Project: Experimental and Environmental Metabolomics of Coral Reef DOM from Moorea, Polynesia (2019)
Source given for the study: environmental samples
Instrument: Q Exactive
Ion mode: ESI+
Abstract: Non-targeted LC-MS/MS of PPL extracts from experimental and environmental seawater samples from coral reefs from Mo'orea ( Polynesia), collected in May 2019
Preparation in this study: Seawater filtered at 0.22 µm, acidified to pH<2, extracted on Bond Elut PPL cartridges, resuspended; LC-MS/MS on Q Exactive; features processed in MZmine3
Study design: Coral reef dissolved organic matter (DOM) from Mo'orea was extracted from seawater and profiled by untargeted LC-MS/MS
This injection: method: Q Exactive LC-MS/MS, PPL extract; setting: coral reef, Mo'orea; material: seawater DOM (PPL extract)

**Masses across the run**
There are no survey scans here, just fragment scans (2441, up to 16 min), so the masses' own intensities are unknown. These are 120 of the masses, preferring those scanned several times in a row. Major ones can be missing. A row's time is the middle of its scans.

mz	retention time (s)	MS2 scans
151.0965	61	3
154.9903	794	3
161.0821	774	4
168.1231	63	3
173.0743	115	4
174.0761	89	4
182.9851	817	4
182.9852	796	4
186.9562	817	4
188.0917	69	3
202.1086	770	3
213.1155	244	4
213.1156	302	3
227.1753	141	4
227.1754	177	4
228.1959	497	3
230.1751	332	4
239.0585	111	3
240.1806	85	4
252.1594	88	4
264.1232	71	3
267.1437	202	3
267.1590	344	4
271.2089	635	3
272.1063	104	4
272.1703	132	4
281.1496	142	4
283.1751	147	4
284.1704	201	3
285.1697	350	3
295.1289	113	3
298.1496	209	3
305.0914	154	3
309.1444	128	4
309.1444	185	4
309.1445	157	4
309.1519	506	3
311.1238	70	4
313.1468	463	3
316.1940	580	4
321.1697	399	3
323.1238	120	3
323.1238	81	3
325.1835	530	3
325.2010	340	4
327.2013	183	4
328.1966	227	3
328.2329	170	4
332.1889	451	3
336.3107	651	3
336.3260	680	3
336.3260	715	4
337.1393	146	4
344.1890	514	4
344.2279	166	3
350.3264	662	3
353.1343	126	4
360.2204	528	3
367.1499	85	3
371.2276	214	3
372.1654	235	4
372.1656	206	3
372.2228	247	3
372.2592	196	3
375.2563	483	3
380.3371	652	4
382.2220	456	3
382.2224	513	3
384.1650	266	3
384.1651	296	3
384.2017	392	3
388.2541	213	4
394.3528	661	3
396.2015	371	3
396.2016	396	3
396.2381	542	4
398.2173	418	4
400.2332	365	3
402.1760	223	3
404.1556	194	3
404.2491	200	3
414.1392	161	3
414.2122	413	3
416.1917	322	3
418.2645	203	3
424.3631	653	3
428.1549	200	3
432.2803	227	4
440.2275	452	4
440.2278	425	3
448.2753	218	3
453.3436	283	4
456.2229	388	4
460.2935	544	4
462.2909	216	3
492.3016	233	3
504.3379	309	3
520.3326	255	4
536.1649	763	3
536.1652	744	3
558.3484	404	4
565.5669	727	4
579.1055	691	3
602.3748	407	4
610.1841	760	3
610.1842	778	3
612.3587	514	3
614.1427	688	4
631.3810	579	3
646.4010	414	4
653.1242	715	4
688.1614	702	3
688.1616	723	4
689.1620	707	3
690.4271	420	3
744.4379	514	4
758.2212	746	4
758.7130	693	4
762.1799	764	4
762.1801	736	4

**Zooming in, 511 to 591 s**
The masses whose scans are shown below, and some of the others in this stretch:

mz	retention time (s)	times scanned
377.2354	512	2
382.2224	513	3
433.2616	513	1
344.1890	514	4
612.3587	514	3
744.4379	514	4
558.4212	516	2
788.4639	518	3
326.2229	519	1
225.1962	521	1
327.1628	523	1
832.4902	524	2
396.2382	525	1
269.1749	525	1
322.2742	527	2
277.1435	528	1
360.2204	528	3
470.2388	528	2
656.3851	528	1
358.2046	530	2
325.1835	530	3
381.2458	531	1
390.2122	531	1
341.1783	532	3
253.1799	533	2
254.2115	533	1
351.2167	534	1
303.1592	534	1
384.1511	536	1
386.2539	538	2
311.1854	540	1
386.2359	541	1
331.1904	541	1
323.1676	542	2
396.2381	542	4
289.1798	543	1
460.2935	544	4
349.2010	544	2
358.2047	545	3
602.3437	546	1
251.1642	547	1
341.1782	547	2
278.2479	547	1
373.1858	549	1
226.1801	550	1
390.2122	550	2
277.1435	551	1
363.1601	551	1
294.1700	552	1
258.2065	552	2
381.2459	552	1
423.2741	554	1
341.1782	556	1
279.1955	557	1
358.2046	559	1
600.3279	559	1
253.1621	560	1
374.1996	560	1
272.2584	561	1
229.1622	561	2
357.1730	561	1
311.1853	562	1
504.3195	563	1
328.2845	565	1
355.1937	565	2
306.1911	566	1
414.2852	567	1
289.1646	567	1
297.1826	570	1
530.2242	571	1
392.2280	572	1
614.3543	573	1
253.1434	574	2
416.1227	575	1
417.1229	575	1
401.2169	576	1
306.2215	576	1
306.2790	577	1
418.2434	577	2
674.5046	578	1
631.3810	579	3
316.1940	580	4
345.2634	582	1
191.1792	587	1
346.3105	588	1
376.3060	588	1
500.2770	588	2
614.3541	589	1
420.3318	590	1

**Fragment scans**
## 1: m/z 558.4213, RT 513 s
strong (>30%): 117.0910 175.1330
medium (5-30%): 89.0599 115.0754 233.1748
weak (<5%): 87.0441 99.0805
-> [M+NH4]+ of C27H56O10; best candidate, uncertain: PPG (9), CC(O)COC(C)COC(C)COC(C)COC(C)COC(C)COC(C)COC(C)COC(C)CO. Likely class: Organooxygen compounds.
Chance of each structure for C27H56O10 [M+NH4]+:
- 0.65 PPG (9), CC(O)COC(C)COC(C)COC(C)COC(C)COC(C)COC(C)COC(C)COC(C)CO
- 0.35 something else
Fragment ions:
- m/z 87.0441 C4H7O2+
- m/z 89.0599 C4H9O2+
- m/z 99.0805 C6H11O+
- m/z 115.0754 C6H11O2+
- m/z 117.0910 C6H13O2+
- m/z 175.1330 C9H19O3+
- m/z 233.1748 C12H25O4+

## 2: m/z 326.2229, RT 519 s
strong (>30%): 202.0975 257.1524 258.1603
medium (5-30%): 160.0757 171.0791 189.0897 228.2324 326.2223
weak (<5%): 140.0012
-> Ion C20H28N3O+, likely [M+H]+ of C20H27N3O; structure open.
Fragment ions:
- m/z 160.0757 C10H10NO+
- m/z 189.0897 C10H11N3O+•
- m/z 202.0975 C11H12N3O+
- m/z 257.1524 C15H19N3O+•
- m/z 258.1603 C15H20N3O+ (C5H8 lost)
- m/z 326.2223 C20H28N3O+ (precursor)

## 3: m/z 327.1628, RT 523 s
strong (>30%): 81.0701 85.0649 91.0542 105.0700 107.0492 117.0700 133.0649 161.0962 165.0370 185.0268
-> Tentative composition C17H27O4S+.
Fragment ions:
- m/z 81.0701 C6H9+
- m/z 85.0649 C5H9O+
- m/z 91.0542 C7H7+
- m/z 105.0700 C8H9+
- m/z 107.0492 C7H7O+
- m/z 117.0700 C9H9+
- m/z 133.0649 C9H9O+
- m/z 161.0962 C11H13O+
- m/z 165.0370 C9H9OS+
- m/z 185.0268 C8H9O3S+

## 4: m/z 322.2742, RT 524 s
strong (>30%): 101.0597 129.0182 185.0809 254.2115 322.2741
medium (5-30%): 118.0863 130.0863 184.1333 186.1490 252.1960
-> Tentative composition C20H36NO2+.
Fragment ions:
- m/z 101.0597 C5H9O2+
- m/z 118.0863 C5H12NO2+
- m/z 130.0863 C6H12NO2+
- m/z 184.1333 C10H18NO2+
- m/z 186.1490 C10H20NO2+
- m/z 252.1960 C15H26NO2+ (C5H10 lost)
- m/z 254.2115 C15H28NO2+ (C5H8 lost)
- m/z 322.2741 C20H36NO2+ (precursor)

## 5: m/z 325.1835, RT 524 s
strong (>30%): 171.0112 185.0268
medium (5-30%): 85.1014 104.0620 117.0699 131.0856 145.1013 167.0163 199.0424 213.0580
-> Tentative composition C18H29O3S+.
Fragment ions:
- m/z 85.1014 C6H13+
- m/z 104.0620 C8H8+•
- m/z 117.0699 C9H9+
- m/z 131.0856 C10H11+
- m/z 145.1013 C11H13+
- m/z 167.0163 C8H7O2S+
- m/z 171.0112 C7H7O3S+
- m/z 185.0268 C8H9O3S+
- m/z 199.0424 C9H11O3S+
- m/z 213.0580 C10H13O3S+

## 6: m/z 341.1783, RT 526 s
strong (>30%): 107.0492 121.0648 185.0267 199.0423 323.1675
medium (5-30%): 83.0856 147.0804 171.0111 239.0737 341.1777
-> Tentative composition C18H29O4S+.
Fragment ions:
- m/z 83.0856 C6H11+
- m/z 107.0492 C7H7O+
- m/z 121.0648 C8H9O+
- m/z 147.0804 C10H11O+
- m/z 171.0111 C7H7O3S+
- m/z 185.0267 C8H9O3S+
- m/z 199.0423 C9H11O3S+
- m/z 239.0737 C12H15O3S+
- m/z 323.1675 C18H27O3S+ (H2O lost)
- m/z 341.1777 C18H29O4S+ (precursor)

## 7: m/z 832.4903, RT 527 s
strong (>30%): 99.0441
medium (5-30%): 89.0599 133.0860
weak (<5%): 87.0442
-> Ion C38H74NO18+, likely [M+NH4]+ of C38H70O18; structure open.
Fragment ions:
- m/z 87.0442 C4H7O2+
- m/z 89.0599 C4H9O2+
- m/z 99.0441 C5H7O2+
- m/z 133.0860 C6H13O3+

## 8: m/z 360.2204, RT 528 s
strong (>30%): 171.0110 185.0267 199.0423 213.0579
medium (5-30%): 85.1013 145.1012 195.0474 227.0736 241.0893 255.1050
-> Ion C18H34NO4S+, likely [M+NH4]+ of C18H30O4S; structure open.
Fragment ions:
- m/z 85.1013 C6H13+
- m/z 145.1012 C11H13+
- m/z 171.0110 C7H7O3S+
- m/z 185.0267 C8H9O3S+
- m/z 195.0474 C10H11O2S+

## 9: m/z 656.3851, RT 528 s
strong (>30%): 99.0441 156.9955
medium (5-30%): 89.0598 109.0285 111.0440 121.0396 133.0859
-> Ion C30H58NO14+, likely [M+NH4]+ of C30H54O14; structure open. A better scan would help confirm this.
Fragment ions:
- m/z 89.0598 C4H9O2+
- m/z 99.0441 C5H7O2+
- m/z 109.0285 C6H5O2+
- m/z 111.0440 C6H7O2+
- m/z 133.0859 C6H13O3+

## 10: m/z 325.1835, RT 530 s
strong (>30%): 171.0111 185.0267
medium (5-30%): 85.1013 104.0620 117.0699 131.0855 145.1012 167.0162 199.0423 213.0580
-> Comes out with scan 8, and together they fit one molecule, C18H30O4S, as [M+NH4]+ there and [M+H-H2O]+ here. That would make the ion C18H29O3S+.
Fragment ions:
- m/z 85.1013 C6H13+
- m/z 104.0620 C8H8+•
- m/z 117.0699 C9H9+
- m/z 131.0855 C10H11+
- m/z 145.1012 C11H13+
- m/z 167.0162 C8H7O2S+
- m/z 171.0111 C7H7O3S+
- m/z 185.0267 C8H9O3S+
- m/z 199.0423 C9H11O3S+
- m/z 213.0580 C10H13O3S+

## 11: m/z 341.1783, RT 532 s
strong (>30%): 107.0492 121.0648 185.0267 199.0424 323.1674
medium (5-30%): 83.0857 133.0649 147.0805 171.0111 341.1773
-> Tentative composition C18H29O4S+.
Fragment ions:
- m/z 83.0857 C6H11+
- m/z 107.0492 C7H7O+
- m/z 121.0648 C8H9O+
- m/z 133.0649 C9H9O+
- m/z 147.0805 C10H11O+
- m/z 171.0111 C7H7O3S+
- m/z 185.0267 C8H9O3S+
- m/z 199.0424 C9H11O3S+
- m/z 323.1674 C18H27O3S+ (H2O lost)
- m/z 341.1773 C18H29O4S+ (precursor)

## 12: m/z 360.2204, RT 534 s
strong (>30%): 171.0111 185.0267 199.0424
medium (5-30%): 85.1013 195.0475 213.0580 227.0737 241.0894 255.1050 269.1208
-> Ion C18H34NO4S+, likely [M+NH4]+ of C18H30O4S; structure open.
Fragment ions:
- m/z 85.1013 C6H13+
- m/z 171.0111 C7H7O3S+
- m/z 185.0267 C8H9O3S+
- m/z 195.0475 C10H11O2S+

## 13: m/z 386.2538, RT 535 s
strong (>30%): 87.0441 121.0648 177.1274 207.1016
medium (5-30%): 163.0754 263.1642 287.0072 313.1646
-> Likely Cc1cc(CCC(=O)OCCOCCOCCO)cc(C(C)(C)C)c1O (C20H32O6, [M+NH4]+). Likely class: Benzene and substituted derivatives.
Chance of each structure for C20H32O6 [M+NH4]+:
- 0.80 Cc1cc(CCC(=O)OCCOCCOCCO)cc(C(C)(C)C)c1O
- 0.20 something else
Fragment ions:
- m/z 87.0441 C4H7O2+
- m/z 121.0648 C8H9O+
- m/z 163.0754 C10H11O2+
- m/z 177.1274 C12H17O+
- m/z 207.1016 C12H15O3+
- m/z 313.1646 C16H25O6+ (C4H11N lost)

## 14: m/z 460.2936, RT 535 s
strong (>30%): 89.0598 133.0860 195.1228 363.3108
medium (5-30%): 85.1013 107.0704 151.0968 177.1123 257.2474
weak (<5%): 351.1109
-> Likely CCCCCCCCCCCCOCCOCCOCCOCCOS(=O)(=O)O or a close isomer (C20H42O8S, [M+NH4]+). Likely class: Organic sulfuric acids and derivatives.
Fragment ions:
- m/z 85.1013 C6H13+
- m/z 89.0598 C4H9O2+
- m/z 107.0704 C4H11O3+
- m/z 133.0860 C6H13O3+
- m/z 151.0968 C6H15O4+
- m/z 177.1123 C8H17O4+
- m/z 195.1228 C8H19O5+
- m/z 257.2474 C16H33O2+
- m/z 363.3108 C20H43O5+ (H3NO3S lost)

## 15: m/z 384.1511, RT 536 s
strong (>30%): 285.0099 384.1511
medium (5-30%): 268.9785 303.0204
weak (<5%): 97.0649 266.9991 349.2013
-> Reads as siloxane background ion.

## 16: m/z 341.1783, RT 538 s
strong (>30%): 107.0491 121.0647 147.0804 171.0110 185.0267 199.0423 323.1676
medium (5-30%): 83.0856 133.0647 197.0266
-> Tentative composition C18H29O4S+.
Fragment ions:
- m/z 83.0856 C6H11+
- m/z 107.0491 C7H7O+
- m/z 121.0647 C8H9O+
- m/z 133.0647 C9H9O+
- m/z 147.0804 C10H11O+
- m/z 171.0110 C7H7O3S+
- m/z 185.0267 C8H9O3S+
- m/z 197.0266 C9H9O3S+
- m/z 199.0423 C9H11O3S+
- m/z 323.1676 C18H27O3S+ (H2O lost)

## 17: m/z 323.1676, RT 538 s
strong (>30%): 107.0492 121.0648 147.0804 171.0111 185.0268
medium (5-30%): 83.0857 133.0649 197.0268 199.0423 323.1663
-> Tentative composition C18H27O3S+. This ion alone may not settle the call.
Fragment ions:
- m/z 83.0857 C6H11+
- m/z 107.0492 C7H7O+
- m/z 121.0648 C8H9O+
- m/z 133.0649 C9H9O+
- m/z 147.0804 C10H11O+
- m/z 171.0111 C7H7O3S+
- m/z 185.0268 C8H9O3S+
- m/z 197.0268 C9H9O3S+
- m/z 199.0423 C9H11O3S+
- m/z 323.1663 C18H27O3S+ (precursor)

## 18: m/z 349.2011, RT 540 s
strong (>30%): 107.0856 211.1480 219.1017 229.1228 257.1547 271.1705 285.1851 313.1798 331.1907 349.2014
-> Ion C20H29O5+, likely [M+H]+ of C20H28O5; structure open.
Fragment ions:
- m/z 107.0856 C8H11+
- m/z 211.1480 C16H19+
- m/z 219.1017 C13H15O3+
- m/z 229.1228 C15H17O2+
- m/z 285.1851 C19H25O2+ (CH2O2 + H2O lost)
- m/z 313.1798 C20H25O3+ (2 H2O lost)
- m/z 331.1907 C20H27O4+ (H2O lost)
- m/z 349.2014 C20H29O5+ (precursor)

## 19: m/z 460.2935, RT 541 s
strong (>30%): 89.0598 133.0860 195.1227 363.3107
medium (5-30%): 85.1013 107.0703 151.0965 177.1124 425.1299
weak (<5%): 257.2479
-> Likely CCCCCCCCCCCCOCCOCCOCCOCCOS(=O)(=O)O or a close isomer (C20H42O8S, [M+NH4]+). Likely class: Organic sulfuric acids and derivatives.
Fragment ions:
- m/z 85.1013 C6H13+
- m/z 89.0598 C4H9O2+
- m/z 107.0703 C4H11O3+
- m/z 133.0860 C6H13O3+
- m/z 151.0965 C6H15O4+
- m/z 177.1124 C8H17O4+
- m/z 195.1227 C8H19O5+
- m/z 257.2479 C16H33O2+
- m/z 363.3107 C20H43O5+ (H3NO3S lost)

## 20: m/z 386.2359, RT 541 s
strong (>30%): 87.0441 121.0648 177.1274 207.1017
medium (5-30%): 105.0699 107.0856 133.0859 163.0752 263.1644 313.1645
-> Formula candidates: C20H36NO4S+ 0.84. The first would be C20H35NO4S as [M+H]+. Assuming C20H36NO4S+: peaks explained: 263.1644 C16H23O3+, 207.1017 C12H15O3+, 177.1274 C12H17O+, 163.0752 C10H11O2+, 121.0648 C8H9O+, 107.0856 C8H11+, 105.0699 C8H9+, 87.0441 C4H7O2+.

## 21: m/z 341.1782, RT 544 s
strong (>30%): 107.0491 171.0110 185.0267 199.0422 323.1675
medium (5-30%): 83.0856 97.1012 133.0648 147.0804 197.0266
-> Tentative composition C18H29O4S+.
Fragment ions:
- m/z 83.0856 C6H11+
- m/z 97.1012 C7H13+
- m/z 107.0491 C7H7O+
- m/z 133.0648 C9H9O+
- m/z 147.0804 C10H11O+
- m/z 171.0110 C7H7O3S+
- m/z 185.0267 C8H9O3S+
- m/z 197.0266 C9H9O3S+
- m/z 199.0422 C9H11O3S+
- m/z 323.1675 C18H27O3S+ (H2O lost)

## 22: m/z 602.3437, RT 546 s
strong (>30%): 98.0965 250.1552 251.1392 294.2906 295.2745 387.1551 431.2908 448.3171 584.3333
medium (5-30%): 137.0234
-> Ion C32H48N3O8+, likely [M+H]+ of C32H47N3O8; structure open.
Fragment ions:
- m/z 98.0965 C6H12N+
- m/z 137.0234 C7H5O3+
- m/z 250.1552 C13H20N3O2+
- m/z 251.1392 C13H19N2O3+
- m/z 294.2906 C18H36N3+
- m/z 295.2745 C18H35N2O+
- m/z 387.1551 C20H23N2O6+
- m/z 431.2908 C25H39N2O4+
- m/z 448.3171 C25H42N3O4+
- m/z 584.3333 C32H46N3O7+ (H2O lost)

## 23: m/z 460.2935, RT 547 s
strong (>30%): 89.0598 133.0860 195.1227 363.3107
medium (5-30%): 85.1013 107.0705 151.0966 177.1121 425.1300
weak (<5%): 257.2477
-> Likely CCCCCCCCCCCCOCCOCCOCCOCCOS(=O)(=O)O or a close isomer (C20H42O8S, [M+NH4]+). Likely class: Organic sulfuric acids and derivatives.
Fragment ions:
- m/z 85.1013 C6H13+
- m/z 89.0598 C4H9O2+
- m/z 107.0705 C4H11O3+
- m/z 133.0860 C6H13O3+
- m/z 151.0966 C6H15O4+
- m/z 177.1121 C8H17O4+
- m/z 195.1227 C8H19O5+
- m/z 257.2477 C16H33O2+
- m/z 363.3107 C20H43O5+ (H3NO3S lost)

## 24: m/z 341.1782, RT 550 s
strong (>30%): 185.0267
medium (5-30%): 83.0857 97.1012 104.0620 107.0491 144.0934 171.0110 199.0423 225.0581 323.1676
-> Tentative composition C18H29O4S+.
Fragment ions:
- m/z 83.0857 C6H11+
- m/z 97.1012 C7H13+
- m/z 107.0491 C7H7O+
- m/z 171.0110 C7H7O3S+
- m/z 185.0267 C8H9O3S+
- m/z 199.0423 C9H11O3S+
- m/z 225.0581 C11H13O3S+
- m/z 323.1676 C18H27O3S+ (H2O lost)

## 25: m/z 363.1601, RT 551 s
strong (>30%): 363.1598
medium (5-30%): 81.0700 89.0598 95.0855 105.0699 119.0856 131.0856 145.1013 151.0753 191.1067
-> Tentative composition C18H28NaO4S+. This ion alone may not settle the call.
Fragment ions:
- m/z 81.0700 C6H9+
- m/z 95.0855 C7H11+
- m/z 105.0699 C8H9+
- m/z 119.0856 C9H11+
- m/z 131.0856 C10H11+
- m/z 145.1013 C11H13+
- m/z 151.0753 C9H11O2+
- m/z 191.1067 C12H15O2+
- m/z 363.1598 C18H28NaO4S+ (precursor)

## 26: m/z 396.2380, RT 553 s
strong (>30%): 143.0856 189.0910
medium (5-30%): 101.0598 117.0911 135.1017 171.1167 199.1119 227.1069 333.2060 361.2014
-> Ion C21H34NO6+, likely [M+NH4]+ of C21H30O6; structure open.
Fragment ions:
- m/z 101.0598 C5H9O2+
- m/z 117.0911 C6H13O2+
- m/z 135.1017 C6H15O3+
- m/z 143.0856 C11H11+
- m/z 171.1167 C13H15+
- m/z 189.0910 C12H13O2+
- m/z 199.1119 C14H15O+
- m/z 333.2060 C20H29O4+ (CH5NO2 lost)
- m/z 361.2014 C21H29O5+ (H2O + NH3 lost)

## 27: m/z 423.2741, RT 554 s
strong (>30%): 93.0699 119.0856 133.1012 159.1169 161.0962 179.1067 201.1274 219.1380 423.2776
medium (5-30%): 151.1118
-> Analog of 5-[5-(acetyloxymethyl)-1,2,4a-trimethyl-7-oxo-3,4,8,8a-tetrahydro-2H-naphthalen-1-yl]-3-methylpentanoic acid (CC(=O)OCC1=CC(=O)CC2C1(C)CCC(C)C2(C)CCC(C)CC(=O)O); mass difference +44.0262, +C2H4O. Likely C24H38O6, observed as [M+H]+. The link is tentative.
Fragment ions:
- m/z 93.0699 C7H9+
- m/z 119.0856 C9H11+
- m/z 133.1012 C10H13+
- m/z 151.1118 C10H15O+
- m/z 159.1169 C12H15+
- m/z 161.0962 C11H13O+
- m/z 179.1067 C11H15O2+
- m/z 201.1274 C14H17O+
- m/z 219.1380 C14H19O2+
- m/z 423.2776 C24H39O6+ (precursor)

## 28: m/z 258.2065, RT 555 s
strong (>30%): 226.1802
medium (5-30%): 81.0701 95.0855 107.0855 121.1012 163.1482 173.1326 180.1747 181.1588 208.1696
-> Composition C14H28NO3+; not identified further. Likely class: Fatty Acyls.
Fragment ions:
- m/z 81.0701 C6H9+
- m/z 95.0855 C7H11+
- m/z 107.0855 C8H11+
- m/z 121.1012 C9H13+
- m/z 163.1482 C12H19+
- m/z 173.1326 C13H17+
- m/z 180.1747 C12H22N+ (C2H6O3 lost)
- m/z 181.1588 C12H21O+ (C2H7NO2 lost)
- m/z 208.1696 C13H22NO+
- m/z 226.1802 C13H24NO2+ (CH4O lost)

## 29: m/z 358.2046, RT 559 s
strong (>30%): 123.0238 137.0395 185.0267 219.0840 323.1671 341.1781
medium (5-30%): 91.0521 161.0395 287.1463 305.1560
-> Ion C18H32NO4S+, likely [M+NH4]+ of C18H28O4S; structure open. A better scan would help confirm this.
Fragment ions:
- m/z 185.0267 C8H9O3S+
- m/z 287.1463 C18H23OS+
- m/z 323.1671 C18H27O3S+ (H2O + NH3 lost)
- m/z 341.1781 C18H29O4S+ (NH3 lost)

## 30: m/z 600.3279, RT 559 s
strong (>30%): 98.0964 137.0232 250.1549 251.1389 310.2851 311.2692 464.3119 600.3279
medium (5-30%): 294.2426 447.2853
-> Tentative composition C32H46N3O8+.
Fragment ions:
- m/z 98.0964 C6H12N+
- m/z 137.0232 C7H5O3+
- m/z 250.1549 C13H20N3O2+
- m/z 251.1389 C13H19N2O3+
- m/z 294.2426 C18H32NO2+
- m/z 310.2851 C18H36N3O+
- m/z 311.2692 C18H35N2O2+
- m/z 447.2853 C25H39N2O5+
- m/z 464.3119 C25H42N3O5+
- m/z 600.3279 C32H46N3O8+ (precursor)

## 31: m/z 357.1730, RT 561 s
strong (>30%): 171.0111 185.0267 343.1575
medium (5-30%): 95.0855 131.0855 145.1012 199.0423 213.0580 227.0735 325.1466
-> Ion C18H29O5S+, likely [M+H]+ of C18H28O5S; structure open.
Fragment ions:
- m/z 95.0855 C7H11+
- m/z 131.0855 C10H11+
- m/z 145.1012 C11H13+
- m/z 171.0111 C7H7O3S+
- m/z 185.0267 C8H9O3S+
- m/z 199.0423 C9H11O3S+
- m/z 213.0580 C10H13O3S+
- m/z 227.0735 C11H15O3S+
- m/z 325.1466 C17H25O4S+ (CH4O lost)
- m/z 343.1575 C17H27O5S+ (CH2 lost)

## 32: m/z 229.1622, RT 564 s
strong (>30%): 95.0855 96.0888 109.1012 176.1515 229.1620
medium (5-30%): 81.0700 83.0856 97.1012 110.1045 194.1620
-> Tentative composition C13H25OS+.

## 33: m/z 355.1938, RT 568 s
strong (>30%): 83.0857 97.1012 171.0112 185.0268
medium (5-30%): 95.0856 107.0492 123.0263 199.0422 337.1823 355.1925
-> Tentative composition C19H31O4S+.
Fragment ions:
- m/z 83.0857 C6H11+
- m/z 95.0856 C7H11+
- m/z 97.1012 C7H13+
- m/z 107.0492 C7H7O+
- m/z 123.0263 C7H7S+
- m/z 171.0112 C7H7O3S+
- m/z 185.0268 C8H9O3S+
- m/z 199.0422 C9H11O3S+
- m/z 337.1823 C19H29O3S+ (H2O lost)
- m/z 355.1925 C19H31O4S+ (precursor)

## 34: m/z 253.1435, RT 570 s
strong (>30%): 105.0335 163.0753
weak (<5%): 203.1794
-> Ion C14H21O4+, likely [M+H]+ of C14H20O4; structure open. Likely class: Benzene and substituted derivatives.
Chance of each structure for C14H20O4 [M+H]+:
- 0.09 1-(1-methoxypropan-2-yloxy)propan-2-yl benzoate, COCC(C)OCC(C)OC(=O)c1ccccc1
- 0.07 3-(3-methoxypropoxy)propyl benzoate, COCCCOCCCOC(=O)c1ccccc1
- 0.05 2-(2-methoxypropoxy)propyl benzoate, COC(C)COC(C)COC(=O)c1ccccc1
- 0.79 something else
Fragment ions:
- m/z 105.0335 C7H5O+
- m/z 163.0753 C10H11O2+ (C4H10O2 lost)

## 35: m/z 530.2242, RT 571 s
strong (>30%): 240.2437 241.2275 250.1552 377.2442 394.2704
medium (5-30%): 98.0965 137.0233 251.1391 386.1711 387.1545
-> Tentative composition C24H36NO12+. A better scan would help confirm this.

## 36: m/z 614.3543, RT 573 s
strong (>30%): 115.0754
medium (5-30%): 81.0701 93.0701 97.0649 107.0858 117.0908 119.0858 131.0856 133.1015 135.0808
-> Composition C26H57NNaO11S+; not identified further. This ion alone may not settle the call.
Fragment ions:
- m/z 81.0701 C6H9+
- m/z 93.0701 C7H9+
- m/z 97.0649 C6H9O+
- m/z 107.0858 C8H11+
- m/z 115.0754 C6H11O2+
- m/z 117.0908 C6H13O2+
- m/z 119.0858 C9H11+
- m/z 131.0856 C10H11+
- m/z 133.1015 C10H13+
- m/z 135.0808 C9H11O+

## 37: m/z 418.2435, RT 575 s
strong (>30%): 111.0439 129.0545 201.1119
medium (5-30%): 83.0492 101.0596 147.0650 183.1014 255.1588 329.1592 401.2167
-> Tentative: (AA-BD)2 cylic (C20H32O8, [M+NH4]+), C1CCOC(=O)CCCCC(=O)OCCCCOC(=O)CCCCC(=O)OC1, or a close isomer.
Fragment ions:
- m/z 83.0492 C5H7O+
- m/z 101.0596 C5H9O2+
- m/z 111.0439 C6H7O2+
- m/z 129.0545 C6H9O3+
- m/z 147.0650 C6H11O4+
- m/z 183.1014 C10H15O3+
- m/z 201.1119 C10H17O4+
- m/z 255.1588 C14H23O4+
- m/z 401.2167 C20H33O8+ (NH3 lost)

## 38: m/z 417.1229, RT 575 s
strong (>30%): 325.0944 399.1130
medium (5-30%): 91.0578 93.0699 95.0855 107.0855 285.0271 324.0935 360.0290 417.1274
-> Mass differences fit H2O to 399.1130. Small ions: 107.0855 C8H11+, 95.0855 C7H11+, 93.0699 C7H9+. Formula candidates: C19H21N4O5S+ 0.23.

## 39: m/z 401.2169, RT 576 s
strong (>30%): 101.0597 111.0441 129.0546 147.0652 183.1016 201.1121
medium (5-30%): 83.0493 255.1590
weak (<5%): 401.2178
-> Composition C20H33O8+; not identified further. Likely class: Carboxylic acids and derivatives.
Fragment ions:
- m/z 83.0493 C5H7O+
- m/z 101.0597 C5H9O2+
- m/z 111.0441 C6H7O2+
- m/z 129.0546 C6H9O3+
- m/z 147.0652 C6H11O4+
- m/z 183.1016 C10H15O3+
- m/z 201.1121 C10H17O4+
- m/z 255.1590 C14H23O4+
- m/z 401.2178 C20H33O8+ (precursor)

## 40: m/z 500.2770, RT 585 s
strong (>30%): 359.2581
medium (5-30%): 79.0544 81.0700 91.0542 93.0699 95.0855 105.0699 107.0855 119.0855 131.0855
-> Lipid: LPE 20:5 (C25H42NO7P, [M+H]+). The chain is known only by its carbons and double bonds.
Fragment ions:
- m/z 79.0544 C6H7+
- m/z 81.0700 C6H9+
- m/z 91.0542 C7H7+
- m/z 93.0699 C7H9+
- m/z 95.0855 C7H11+
- m/z 105.0699 C8H9+
- m/z 107.0855 C8H11+
- m/z 119.0855 C9H11+
- m/z 131.0855 C10H11+
- m/z 359.2581 C23H35O3+

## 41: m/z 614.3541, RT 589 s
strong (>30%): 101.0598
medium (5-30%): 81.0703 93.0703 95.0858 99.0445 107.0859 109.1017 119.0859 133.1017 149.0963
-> Tentative composition C31H52NO11+.
Fragment ions:
- m/z 81.0703 C6H9+
- m/z 93.0703 C7H9+
- m/z 95.0858 C7H11+
- m/z 99.0445 C5H7O2+
- m/z 101.0598 C5H9O2+
- m/z 107.0859 C8H11+
- m/z 109.1017 C8H13+
- m/z 119.0859 C9H11+
- m/z 133.1017 C10H13+
- m/z 149.0963 C10H13O+

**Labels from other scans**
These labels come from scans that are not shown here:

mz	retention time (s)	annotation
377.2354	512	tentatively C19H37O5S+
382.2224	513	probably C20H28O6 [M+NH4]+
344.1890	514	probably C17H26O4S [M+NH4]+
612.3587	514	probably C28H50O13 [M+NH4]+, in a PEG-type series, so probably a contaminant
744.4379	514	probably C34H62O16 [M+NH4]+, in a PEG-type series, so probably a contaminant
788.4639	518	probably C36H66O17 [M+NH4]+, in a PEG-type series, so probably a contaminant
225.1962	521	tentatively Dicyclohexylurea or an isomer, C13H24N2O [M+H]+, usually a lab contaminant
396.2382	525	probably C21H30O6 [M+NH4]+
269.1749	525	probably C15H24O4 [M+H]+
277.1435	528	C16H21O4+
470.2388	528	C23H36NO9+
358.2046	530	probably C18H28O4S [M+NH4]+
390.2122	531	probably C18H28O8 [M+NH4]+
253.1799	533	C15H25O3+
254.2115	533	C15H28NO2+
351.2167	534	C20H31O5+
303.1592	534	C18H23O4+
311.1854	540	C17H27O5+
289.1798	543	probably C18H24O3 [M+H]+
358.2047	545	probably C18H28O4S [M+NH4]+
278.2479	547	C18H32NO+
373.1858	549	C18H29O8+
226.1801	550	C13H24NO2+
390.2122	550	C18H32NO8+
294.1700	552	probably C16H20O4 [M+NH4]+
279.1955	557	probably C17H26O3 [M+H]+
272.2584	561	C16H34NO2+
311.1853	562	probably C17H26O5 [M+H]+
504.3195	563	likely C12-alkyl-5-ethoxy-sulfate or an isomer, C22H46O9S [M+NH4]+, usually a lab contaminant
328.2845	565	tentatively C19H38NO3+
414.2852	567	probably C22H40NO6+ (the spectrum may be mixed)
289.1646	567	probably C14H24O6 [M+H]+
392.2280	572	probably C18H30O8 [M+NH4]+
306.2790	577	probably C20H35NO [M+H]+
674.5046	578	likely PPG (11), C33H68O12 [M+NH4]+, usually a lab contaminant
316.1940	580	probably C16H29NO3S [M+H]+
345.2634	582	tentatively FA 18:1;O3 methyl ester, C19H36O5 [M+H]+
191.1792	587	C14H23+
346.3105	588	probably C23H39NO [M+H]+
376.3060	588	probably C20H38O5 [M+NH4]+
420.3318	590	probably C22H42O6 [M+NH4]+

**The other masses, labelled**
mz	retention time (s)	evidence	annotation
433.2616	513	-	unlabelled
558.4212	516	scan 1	tentatively PPG (9), C27H56O10 [M+NH4]+, usually a lab contaminant
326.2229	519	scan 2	probably C20H27N3O [M+H]+
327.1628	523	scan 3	tentatively C17H27O4S+
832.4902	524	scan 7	probably C38H70O18 [M+NH4]+, in a PEG-type series, so probably a contaminant
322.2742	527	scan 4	tentatively C20H36NO2+
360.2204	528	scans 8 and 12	probably C18H30O4S [M+NH4]+
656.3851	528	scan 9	probably C30H54O14 [M+NH4]+, in a PEG-type series, so probably a contaminant
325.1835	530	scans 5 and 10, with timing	probably [M+H-H2O]+ of the molecule that gives 360.2204 (C18H30O4S)
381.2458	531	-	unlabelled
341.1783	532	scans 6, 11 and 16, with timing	probably [M+H]+ of the molecule that gives 358.2046 (C18H28O4S)
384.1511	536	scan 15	probably a siloxane background ion
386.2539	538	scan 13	likely Cc1cc(CCC(=O)OCCOCCOCCO)cc(C(C)(C)C)c1O, C20H32O6 [M+NH4]+, usually a lab contaminant
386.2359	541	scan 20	unlabelled
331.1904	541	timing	probably [M+H-H2O]+ of the molecule that gives 349.2010 (C20H28O5)
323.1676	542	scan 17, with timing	probably [M+H-H2O]+ of the molecule that gives 358.2047 (C18H28O4S)
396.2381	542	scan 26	probably C21H30O6 [M+NH4]+
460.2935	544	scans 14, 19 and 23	likely CCCCCCCCCCCCOCCOCCOCCOCCOS(=O)(=O)O or an isomer, C20H42O8S [M+NH4]+, usually a lab contaminant
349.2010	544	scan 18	probably C20H28O5 [M+H]+
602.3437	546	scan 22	probably C32H47N3O8 [M+H]+
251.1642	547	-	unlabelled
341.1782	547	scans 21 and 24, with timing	probably [M+H]+ of the molecule that gives 358.2047 (C18H28O4S)
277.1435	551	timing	probably [M+H]+ of the molecule that gives 294.1700 (C16H20O4)
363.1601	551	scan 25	tentatively C18H28NaO4S+
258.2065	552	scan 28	C14H28NO3+
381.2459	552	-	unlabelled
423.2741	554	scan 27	probably C24H38O6 [M+H]+
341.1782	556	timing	probably [M+H]+ of the molecule that gives 358.2046 (C18H28O4S)
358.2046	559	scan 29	probably C18H28O4S [M+NH4]+
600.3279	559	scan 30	tentatively C32H46N3O8+
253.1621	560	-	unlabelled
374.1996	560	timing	probably [M+NH4]+ of the molecule that gives 357.1730 (C18H28O5S)
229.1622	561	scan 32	tentatively C13H25OS+
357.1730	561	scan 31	probably C18H28O5S [M+H]+
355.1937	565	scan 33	tentatively C19H31O4S+
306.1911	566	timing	probably [M+NH4]+ of the molecule that gives 289.1646 (C14H24O6)
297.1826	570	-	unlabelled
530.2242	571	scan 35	tentatively C24H36NO12+
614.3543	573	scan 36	probably C26H57NNaO11S+
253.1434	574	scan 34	probably C14H20O4 [M+H]+
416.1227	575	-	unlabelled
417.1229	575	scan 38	unlabelled
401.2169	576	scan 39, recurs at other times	C20H33O8+ (perhaps background, or a peak's tail)
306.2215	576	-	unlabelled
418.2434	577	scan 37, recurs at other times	tentatively (AA-BD)2 cylic or an isomer, C20H32O8 [M+NH4]+, usually a lab contaminant (perhaps background, or a peak's tail)
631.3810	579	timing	probably [2M+H]+ of the molecule that gives 316.1940 (C16H29NO3S)
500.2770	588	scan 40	LPE 20:5, C25H42NO7P [M+H]+
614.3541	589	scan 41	tentatively C31H52NO11+

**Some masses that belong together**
- At 528 s, 2 masses probably come from one molecule, C18H30O4S: 360.2204 [M+NH4]+ and 325.1835 [M+H-H2O]+.
- At 530 s, 2 masses probably come from one molecule, C18H28O4S: 358.2046 [M+NH4]+ and 341.1783 [M+H]+.
- At 544 s, 2 masses probably come from one molecule, C20H28O5: 349.2010 [M+H]+ and 331.1904 [M+H-H2O]+.
- At 545 s, 3 masses probably come from one molecule, C18H28O4S: 358.2047 [M+NH4]+, 341.1782 [M+H]+ and 323.1676 [M+H-H2O]+.
- At 552 s, 2 masses probably come from one molecule, C16H20O4: 294.1700 [M+NH4]+ and 277.1435 [M+H]+.
- At 559 s, 2 masses probably come from one molecule, C18H28O4S: 358.2046 [M+NH4]+ and 341.1782 [M+H]+.
- At 561 s, 2 masses probably come from one molecule, C18H28O5S: 357.1730 [M+H]+ and 374.1996 [M+NH4]+.
- At 567 s, 2 masses probably come from one molecule, C14H24O6: 289.1646 [M+H]+ and 306.1911 [M+NH4]+.
- At 580 s, 2 masses probably come from one molecule, C16H29NO3S: 316.1940 [M+H]+ and 631.3810 [2M+H]+.